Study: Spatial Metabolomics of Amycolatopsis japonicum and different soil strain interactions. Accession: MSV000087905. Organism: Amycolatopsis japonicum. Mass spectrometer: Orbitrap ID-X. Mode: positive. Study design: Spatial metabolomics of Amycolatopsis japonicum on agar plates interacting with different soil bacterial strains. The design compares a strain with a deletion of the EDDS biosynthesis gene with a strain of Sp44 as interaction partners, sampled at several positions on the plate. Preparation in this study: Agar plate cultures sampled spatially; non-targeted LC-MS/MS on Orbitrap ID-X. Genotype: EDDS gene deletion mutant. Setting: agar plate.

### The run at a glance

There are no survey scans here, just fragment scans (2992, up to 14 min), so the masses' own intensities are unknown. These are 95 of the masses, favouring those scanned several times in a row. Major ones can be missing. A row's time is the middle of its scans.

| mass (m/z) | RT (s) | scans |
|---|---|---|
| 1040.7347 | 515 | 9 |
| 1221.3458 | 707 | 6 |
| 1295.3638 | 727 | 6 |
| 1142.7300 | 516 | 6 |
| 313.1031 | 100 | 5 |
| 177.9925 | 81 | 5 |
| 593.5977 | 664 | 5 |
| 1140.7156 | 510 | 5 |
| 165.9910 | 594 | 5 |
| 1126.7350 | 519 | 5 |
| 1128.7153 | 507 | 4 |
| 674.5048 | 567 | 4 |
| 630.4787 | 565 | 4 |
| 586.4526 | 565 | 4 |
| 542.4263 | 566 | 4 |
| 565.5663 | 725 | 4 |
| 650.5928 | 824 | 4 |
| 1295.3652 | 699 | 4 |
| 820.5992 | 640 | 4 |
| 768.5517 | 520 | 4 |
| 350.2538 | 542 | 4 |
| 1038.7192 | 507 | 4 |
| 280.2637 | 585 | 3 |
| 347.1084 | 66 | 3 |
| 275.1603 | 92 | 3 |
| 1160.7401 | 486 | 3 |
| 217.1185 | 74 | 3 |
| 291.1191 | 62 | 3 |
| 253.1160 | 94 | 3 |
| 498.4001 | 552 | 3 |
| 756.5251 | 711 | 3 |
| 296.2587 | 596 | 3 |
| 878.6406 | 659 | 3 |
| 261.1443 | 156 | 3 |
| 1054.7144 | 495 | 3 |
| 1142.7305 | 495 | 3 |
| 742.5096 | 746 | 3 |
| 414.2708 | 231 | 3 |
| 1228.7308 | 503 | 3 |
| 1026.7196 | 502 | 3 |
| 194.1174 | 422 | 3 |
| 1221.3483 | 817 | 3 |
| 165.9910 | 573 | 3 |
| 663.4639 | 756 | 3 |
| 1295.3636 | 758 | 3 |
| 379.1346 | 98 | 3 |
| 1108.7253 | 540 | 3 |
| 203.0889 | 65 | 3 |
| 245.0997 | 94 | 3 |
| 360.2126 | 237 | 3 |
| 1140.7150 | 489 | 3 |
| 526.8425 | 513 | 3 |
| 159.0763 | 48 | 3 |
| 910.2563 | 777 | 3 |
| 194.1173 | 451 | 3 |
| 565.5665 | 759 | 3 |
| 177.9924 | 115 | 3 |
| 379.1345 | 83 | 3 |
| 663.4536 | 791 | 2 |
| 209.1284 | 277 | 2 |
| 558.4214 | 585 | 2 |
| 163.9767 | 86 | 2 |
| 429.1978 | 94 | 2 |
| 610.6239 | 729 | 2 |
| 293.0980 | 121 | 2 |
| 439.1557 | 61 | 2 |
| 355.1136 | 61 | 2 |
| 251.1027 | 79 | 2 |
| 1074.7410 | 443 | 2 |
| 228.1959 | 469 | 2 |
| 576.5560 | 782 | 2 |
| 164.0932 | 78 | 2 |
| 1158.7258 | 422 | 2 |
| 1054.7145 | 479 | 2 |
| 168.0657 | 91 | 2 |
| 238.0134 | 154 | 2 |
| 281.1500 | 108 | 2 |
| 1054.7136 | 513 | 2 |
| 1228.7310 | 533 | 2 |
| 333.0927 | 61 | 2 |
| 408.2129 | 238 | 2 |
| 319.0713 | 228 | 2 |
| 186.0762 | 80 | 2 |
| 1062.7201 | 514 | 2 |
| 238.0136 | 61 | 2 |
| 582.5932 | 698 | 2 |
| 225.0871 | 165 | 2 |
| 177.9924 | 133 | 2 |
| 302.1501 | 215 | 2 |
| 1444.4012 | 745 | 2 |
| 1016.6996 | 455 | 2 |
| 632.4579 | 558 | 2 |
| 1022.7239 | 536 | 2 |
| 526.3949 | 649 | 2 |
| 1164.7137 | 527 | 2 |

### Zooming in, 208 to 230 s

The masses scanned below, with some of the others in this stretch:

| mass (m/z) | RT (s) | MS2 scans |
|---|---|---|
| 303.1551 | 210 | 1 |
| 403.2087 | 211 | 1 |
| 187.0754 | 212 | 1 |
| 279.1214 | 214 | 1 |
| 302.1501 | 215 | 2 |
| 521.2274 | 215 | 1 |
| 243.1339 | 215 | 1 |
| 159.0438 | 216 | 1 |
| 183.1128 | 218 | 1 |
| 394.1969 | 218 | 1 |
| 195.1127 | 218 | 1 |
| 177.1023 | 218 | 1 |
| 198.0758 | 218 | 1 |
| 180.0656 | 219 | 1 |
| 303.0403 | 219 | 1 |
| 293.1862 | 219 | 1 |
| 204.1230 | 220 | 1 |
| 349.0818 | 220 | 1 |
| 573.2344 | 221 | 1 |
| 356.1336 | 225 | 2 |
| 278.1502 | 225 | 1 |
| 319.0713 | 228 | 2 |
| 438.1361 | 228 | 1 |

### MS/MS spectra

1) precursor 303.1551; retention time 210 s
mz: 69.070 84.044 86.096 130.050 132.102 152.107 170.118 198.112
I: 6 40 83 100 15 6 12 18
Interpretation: Likely formula C13H22N2O6 ([M+H]+, ion C13H23N2O6+). Estimated probability 1.00. Class: Carboxylic acids and derivatives.
Peak formulas, by exact mass: m/z 198.112 C10H16NO3+; m/z 170.118 C9H16NO2+; m/z 152.107 C9H14NO+; m/z 132.102 C6H14NO2+; m/z 130.050 C5H8NO3+; m/z 86.096 C5H12N+; m/z 84.044 C4H6NO+; m/z 69.070 C5H9+
Chance of each structure for C13H22N2O6 [M+H]+: CC(=O)NC(CCC(=O)NC(CC(C)C)C(=O)O)C(=O)O (in silico): 0.19; something else: 0.81

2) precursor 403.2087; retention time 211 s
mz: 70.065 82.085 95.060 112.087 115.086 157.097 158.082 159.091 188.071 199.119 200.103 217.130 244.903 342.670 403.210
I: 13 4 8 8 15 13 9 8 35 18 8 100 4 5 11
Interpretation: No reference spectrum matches. Formula candidates: C19H27N6O4+, score 0.32. Low-mass fragments fit 159.091 C10H11N2+, 157.097 C7H13N2O2+, 115.086 C5H11N2O+, 112.087 C5H10N3+, 95.060 C5H7N2+, 70.065 C4H8N+.

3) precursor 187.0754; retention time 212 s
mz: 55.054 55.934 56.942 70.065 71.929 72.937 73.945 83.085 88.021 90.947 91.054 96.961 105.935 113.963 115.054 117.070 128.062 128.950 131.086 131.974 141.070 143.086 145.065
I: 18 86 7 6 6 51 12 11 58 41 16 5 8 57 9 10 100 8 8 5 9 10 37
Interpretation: Composition C12H11O2+; not identified further. Much of the strong signal is not assigned to this ion.

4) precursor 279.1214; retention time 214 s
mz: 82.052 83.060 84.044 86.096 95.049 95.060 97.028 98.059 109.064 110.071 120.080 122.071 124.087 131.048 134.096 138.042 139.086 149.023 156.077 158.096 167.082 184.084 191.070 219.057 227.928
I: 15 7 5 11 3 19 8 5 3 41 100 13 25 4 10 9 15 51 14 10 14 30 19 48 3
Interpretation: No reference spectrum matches. No confident formula. Low-mass fragments fit 158.096 C11H12N+, 156.077 C6H10N3O2+, 139.086 C7H11N2O+, 134.096 C9H12N+, 124.087 C6H10N3+, 122.071 C6H8N3+, 120.080 C8H10N+, 110.071 C5H8N3+, 97.028 C5H5O2+, 95.060 C5H7N2+, 86.096 C5H12N+, 84.044 C4H6NO+, 83.060 C4H7N2+. Often a marker: 120.080 (phenylalanine immonium), 110.071 (histidine immonium); isomers are possible.

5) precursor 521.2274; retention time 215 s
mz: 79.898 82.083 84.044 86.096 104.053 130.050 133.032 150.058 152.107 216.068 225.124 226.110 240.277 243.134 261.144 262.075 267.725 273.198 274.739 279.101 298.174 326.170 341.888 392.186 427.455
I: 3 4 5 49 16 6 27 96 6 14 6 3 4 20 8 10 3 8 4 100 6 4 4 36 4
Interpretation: Likely formula C21H36N4O9S ([M+H]+, ion C21H37N4O9S+). Estimated probability 0.99. Class: Carboxylic acids and derivatives.
Peak formulas, by exact mass: m/z 273.198 C14H29N2OS+; m/z 261.144 C11H21N2O5+; m/z 243.134 C11H19N2O4+; m/z 216.068 C9H14NO3S+; m/z 152.107 C9H14NO+; m/z 150.058 C5H12NO2S+; m/z 133.032 C5H9O2S+; m/z 130.050 C5H8NO3+; m/z 104.053 C4H10NS+; m/z 86.096 C5H12N+; m/z 84.044 C4H6NO+

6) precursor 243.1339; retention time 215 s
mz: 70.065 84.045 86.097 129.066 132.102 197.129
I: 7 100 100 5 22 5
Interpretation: Composition C11H19N2O4+; not identified further. Estimated probability 1.00. Class: Carboxylic acids and derivatives.
Peak formulas, by exact mass: m/z 132.102 C6H14NO2+; m/z 129.066 C5H9N2O2+; m/z 86.097 C5H12N+; m/z 84.045 C4H6NO+; m/z 70.065 C4H8N+

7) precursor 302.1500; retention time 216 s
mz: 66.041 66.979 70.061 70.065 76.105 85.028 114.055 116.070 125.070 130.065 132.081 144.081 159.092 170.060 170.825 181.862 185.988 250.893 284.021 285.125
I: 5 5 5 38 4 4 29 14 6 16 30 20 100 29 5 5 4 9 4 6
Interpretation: Likely trp-pro, NC(Cc1c[nH]c2ccccc12)C(=O)N1CCCC1C(=O)O or a close isomer (C16H19N3O3, [M+H]+). Estimated probability 0.81. Class: Carboxylic acids and derivatives.
Peak formulas, by exact mass: m/z 170.060 C11H8NO+; m/z 159.092 C10H11N2+; m/z 144.081 C10H10N+; m/z 132.081 C9H10N+; m/z 130.065 C9H8N+; m/z 125.070 C6H9N2O+; m/z 116.070 C5H10NO2+; m/z 114.055 C5H8NO2+; m/z 85.028 C4H5O2+; m/z 70.065 C4H8N+

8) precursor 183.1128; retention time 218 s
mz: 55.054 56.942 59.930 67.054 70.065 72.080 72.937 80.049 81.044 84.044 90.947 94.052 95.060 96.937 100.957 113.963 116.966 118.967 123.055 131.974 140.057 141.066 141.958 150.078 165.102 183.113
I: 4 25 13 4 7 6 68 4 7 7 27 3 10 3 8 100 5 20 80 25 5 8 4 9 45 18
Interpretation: Likely formula C9H14N2O2 ([M+H]+, ion C9H15N2O2+). Much of the strong signal is not assigned to this ion.

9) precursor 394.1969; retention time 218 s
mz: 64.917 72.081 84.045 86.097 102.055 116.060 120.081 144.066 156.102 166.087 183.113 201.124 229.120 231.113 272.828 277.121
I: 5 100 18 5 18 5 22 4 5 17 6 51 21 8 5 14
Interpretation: Tentatively Val-Glu-Phe, CC(C)C(N)C(=O)NC(CCC(=O)O)C(=O)NC(Cc1ccccc1)C(=O)O or a related isomer (C19H27N3O6, [M+H]+). Estimated probability 0.70. Class: Carboxylic acids and derivatives.
Peak formulas, by exact mass: m/z 277.121 C17H15N3O+•; m/z 229.120 C13H15N3O+•; m/z 183.113 C9H15N2O2+; m/z 156.102 C8H14NO2+; m/z 144.066 C6H10NO3+; m/z 120.081 C8H10N+; m/z 102.055 C4H8NO2+; m/z 86.097 C5H12N+; m/z 84.045 C4H6NO+; m/z 72.081 C4H10N+

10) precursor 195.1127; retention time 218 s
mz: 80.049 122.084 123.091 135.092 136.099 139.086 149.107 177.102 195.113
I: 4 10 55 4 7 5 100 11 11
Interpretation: Likely formula C10H14N2O2 ([M+H]+, ion C10H15N2O2+). Estimated probability 0.95. Class: Diazines.
Peak formulas, by exact mass: m/z 195.113 C10H15N2O2+ precursor; m/z 177.102 C10H13N2O+ loss of H2O; m/z 149.107 C9H13N2+ loss of CH2O2; m/z 139.086 C7H11N2O+ loss of C3H4O; m/z 135.092 C8H11N2+ loss of C2H4O2; m/z 123.091 C7H11N2+ loss of C3H4O2; m/z 122.084 C7H10N2+•
Chance of each structure for C10H14N2O2 [M+H]+: 4-(5,6-dimethylpyrazin-2-yl)butanoic acid, Cc1ncc(CCCC(=O)O)nc1C: 0.10; Cc1cnc(C)c(CCCC(=O)O)n1 (in silico): 0.07; Cc1cnc(CCCC(=O)O)c(C)n1 (in silico): 0.04; something else: 0.79

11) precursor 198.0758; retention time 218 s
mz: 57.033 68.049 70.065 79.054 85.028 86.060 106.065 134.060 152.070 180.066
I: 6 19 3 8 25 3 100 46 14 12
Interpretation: Likely formula C9H11NO4 ([M+H]+, ion C9H12NO4+). Estimated probability 0.92.
Peak formulas, by exact mass: m/z 180.066 C9H10NO3+ loss of H2O; m/z 152.070 C8H10NO2+ loss of CH2O2; m/z 134.060 C8H8NO+ loss of CH2O2 + H2O; m/z 106.065 C7H8N+ loss of C2H4O4; m/z 85.028 C4H5O2+; m/z 79.054 C6H7+; m/z 68.049 C4H6N+; m/z 57.033 C3H5O+
Chance of each structure for C9H11NO4 [M+H]+: 2-pyrrol-1-ylpentanedioic acid, O=C(O)CCC(C(=O)O)n1cccc1: 0.18; something else: 0.82

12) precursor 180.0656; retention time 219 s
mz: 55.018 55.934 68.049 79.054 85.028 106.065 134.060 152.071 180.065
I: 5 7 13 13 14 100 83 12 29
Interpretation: Comes out with scan 11, and the two masses fit one molecule, C9H11NO4, as [M+H]+ there and [M+H-H2O]+ here. That would make the ion C9H10NO3+.
Peak formulas, by exact mass: m/z 180.065 C9H10NO3+ precursor; m/z 152.071 C8H10NO2+ loss of CO; m/z 134.060 C8H8NO+ loss of CH2O2; m/z 106.065 C7H8N+ loss of C2H2O3; m/z 85.028 C4H5O2+ loss of C5H5NO; m/z 79.054 C6H7+; m/z 68.049 C4H6N+; m/z 55.018 C3H3O+
Chance of each structure: 2-pyrrol-1-ylpentanedioic acid, O=C(O)CCC(C(=O)O)n1cccc1 as [M+H-H2O]+: 0.21; 8-oxo-6,7-dihydro-5H-indolizine-5-carboxylic acid, O=C1CCC(C(=O)O)n2cccc21 as [M+H]+: 0.03; something else: 0.76

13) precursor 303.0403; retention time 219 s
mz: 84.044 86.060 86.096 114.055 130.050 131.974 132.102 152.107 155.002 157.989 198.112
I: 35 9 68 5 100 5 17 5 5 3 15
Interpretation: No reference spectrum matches. No confident formula. Low-mass fragments fit 130.050 C5H8NO3+, 114.055 C5H8NO2+, 86.096 C5H12N+, 86.060 C4H8NO+, 84.044 C4H6NO+. Often a marker: 86.096 (leucine or isoleucine immonium), 84.044 (glutamate or glutamine fragment); isomers are possible.

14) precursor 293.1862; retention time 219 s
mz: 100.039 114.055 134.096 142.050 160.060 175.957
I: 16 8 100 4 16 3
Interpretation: Best ion formula, uncertain: C16H25N2O3+. Estimated probability 0.58.
Peak formulas, by exact mass: m/z 142.050 C6H8NO3+; m/z 134.096 C9H12N+; m/z 114.055 C5H8NO2+; m/z 100.039 C4H6NO2+

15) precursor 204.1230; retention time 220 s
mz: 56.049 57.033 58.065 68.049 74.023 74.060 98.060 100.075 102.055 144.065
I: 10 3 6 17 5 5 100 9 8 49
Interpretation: Composition C9H18NO4+; not identified further. Estimated probability 1.00. Class: Carboxylic acids and derivatives.
Peak formulas, by exact mass: m/z 144.065 C6H10NO3+ loss of C3H8O; m/z 102.055 C4H8NO2+; m/z 100.075 C5H10NO+; m/z 98.060 C5H8NO+; m/z 74.060 C3H8NO+; m/z 74.023 C2H4NO2+; m/z 68.049 C4H6N+; m/z 58.065 C3H8N+; m/z 56.049 C3H6N+

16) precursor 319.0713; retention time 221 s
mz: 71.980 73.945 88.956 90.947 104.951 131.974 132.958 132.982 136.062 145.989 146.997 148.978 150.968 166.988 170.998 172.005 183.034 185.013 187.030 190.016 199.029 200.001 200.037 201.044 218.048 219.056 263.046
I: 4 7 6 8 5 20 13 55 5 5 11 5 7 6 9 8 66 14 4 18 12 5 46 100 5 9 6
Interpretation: Reads as iron adduct ion (FeC11H21NO6+). Estimated probability 0.68.

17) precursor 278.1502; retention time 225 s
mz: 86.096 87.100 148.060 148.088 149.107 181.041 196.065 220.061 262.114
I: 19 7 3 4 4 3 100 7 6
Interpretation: Best ion formula, uncertain: C14H20N3O3+. Another ion of the same compound would help confirm this. Much of the strong signal is not assigned to this ion.

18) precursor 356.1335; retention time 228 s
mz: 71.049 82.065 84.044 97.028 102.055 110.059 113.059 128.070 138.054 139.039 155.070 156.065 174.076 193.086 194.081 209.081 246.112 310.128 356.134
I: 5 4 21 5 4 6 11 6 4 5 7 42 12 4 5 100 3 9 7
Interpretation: Composition C16H22NO8+; not identified further. Estimated probability 0.99. Class: Carboxylic acids and derivatives.
Peak formulas, by exact mass: m/z 356.134 C16H22NO8+ precursor; m/z 310.128 C15H20NO6+ loss of CH2O2; m/z 209.081 C11H13O4+; m/z 194.081 C10H12NO3+; m/z 193.086 C11H13O3+; m/z 174.076 C7H12NO4+; m/z 156.065 C7H10NO3+; m/z 155.070 C8H11O3+; m/z 139.039 C7H7O3+; m/z 138.054 C7H8NO2+; m/z 128.070 C6H10NO2+; m/z 113.059 C6H9O2+; m/z 110.059 C6H8NO+; m/z 97.028 C5H5O2+; m/z 84.044 C4H6NO+; m/z 71.049 C4H7O+

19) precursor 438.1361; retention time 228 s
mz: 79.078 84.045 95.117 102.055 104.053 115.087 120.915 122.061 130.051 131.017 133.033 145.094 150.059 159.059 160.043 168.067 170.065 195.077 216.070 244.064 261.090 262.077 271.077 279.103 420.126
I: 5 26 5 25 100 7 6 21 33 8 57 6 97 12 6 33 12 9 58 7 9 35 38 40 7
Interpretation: Likely formula C16H27N3O7S2 ([M+H]+, ion C16H28N3O7S2+). Estimated probability 0.97. Class: Carboxylic acids and derivatives.
Peak formulas, by exact mass: m/z 420.126 C16H26N3O6S2+ loss of H2O; m/z 271.077 C8H19N2O4S2+; m/z 262.077 C13H14N2O2S+•; m/z 261.090 C10H17N2O4S+; m/z 244.064 C10H14NO4S+; m/z 216.070 C12H12N2S+•; m/z 195.077 C9H11N2O3+; m/z 170.065 C4H12NO6+; m/z 115.087 C5H11N2O+; m/z 104.053 C4H10NS+; m/z 102.055 C4H8NO2+; m/z 84.045 C4H6NO+
Chance of each structure for C16H27N3O7S2 [M+H]+: CSCCC(NC(=O)CCC(NC(=O)C(CCSC)NC=O)C(=O)O)C(=O)O (in silico): 0.18; something else: 0.82

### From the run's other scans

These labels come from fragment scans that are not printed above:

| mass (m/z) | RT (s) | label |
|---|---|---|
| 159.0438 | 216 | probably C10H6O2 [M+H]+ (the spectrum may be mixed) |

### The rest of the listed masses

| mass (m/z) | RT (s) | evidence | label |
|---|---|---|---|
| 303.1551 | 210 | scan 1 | probably C13H22N2O6 [M+H]+ |
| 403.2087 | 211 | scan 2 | not assigned |
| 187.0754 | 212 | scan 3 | probably C12H11O2+ (the spectrum may be mixed) |
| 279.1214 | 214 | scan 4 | not assigned |
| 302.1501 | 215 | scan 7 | likely trp-pro or an isomer, C16H19N3O3 [M+H]+ |
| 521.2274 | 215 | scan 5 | probably C21H36N4O9S [M+H]+ |
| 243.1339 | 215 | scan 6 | C11H19N2O4+ |
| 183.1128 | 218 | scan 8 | probably C9H14N2O2 [M+H]+ (the spectrum may be mixed) |
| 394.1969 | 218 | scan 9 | tentatively Val-Glu-Phe or an isomer, C19H27N3O6 [M+H]+ |
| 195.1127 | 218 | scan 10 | probably C10H14N2O2 [M+H]+ |
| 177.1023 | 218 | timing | probably [M+H-H2O]+ of the molecule that gives 195.1127 (C10H14N2O2) |
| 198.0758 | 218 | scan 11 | probably C9H11NO4 [M+H]+ |
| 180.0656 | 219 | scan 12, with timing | probably [M+H-H2O]+ of the molecule that gives 198.0758 (C9H11NO4) |
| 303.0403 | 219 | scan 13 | not assigned |
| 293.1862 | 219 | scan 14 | tentatively C16H25N2O3+ |
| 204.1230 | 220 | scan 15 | C9H18NO4+ |
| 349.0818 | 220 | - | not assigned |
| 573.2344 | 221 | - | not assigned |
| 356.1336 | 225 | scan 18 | C16H22NO8+ |
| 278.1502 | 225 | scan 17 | tentatively C14H20N3O3+ (the spectrum may be mixed) |
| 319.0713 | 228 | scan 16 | probably an iron adduct ion |
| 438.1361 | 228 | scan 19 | probably C16H27N3O7S2 [M+H]+ |

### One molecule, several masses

- At 218 s, 2 masses probably come from one molecule, C10H14N2O2: 195.1127 [M+H]+ and 177.1023 [M+H-H2O]+.
- At 218 s, 2 masses probably come from one molecule, C9H11NO4: 198.0758 [M+H]+ and 180.0656 [M+H-H2O]+.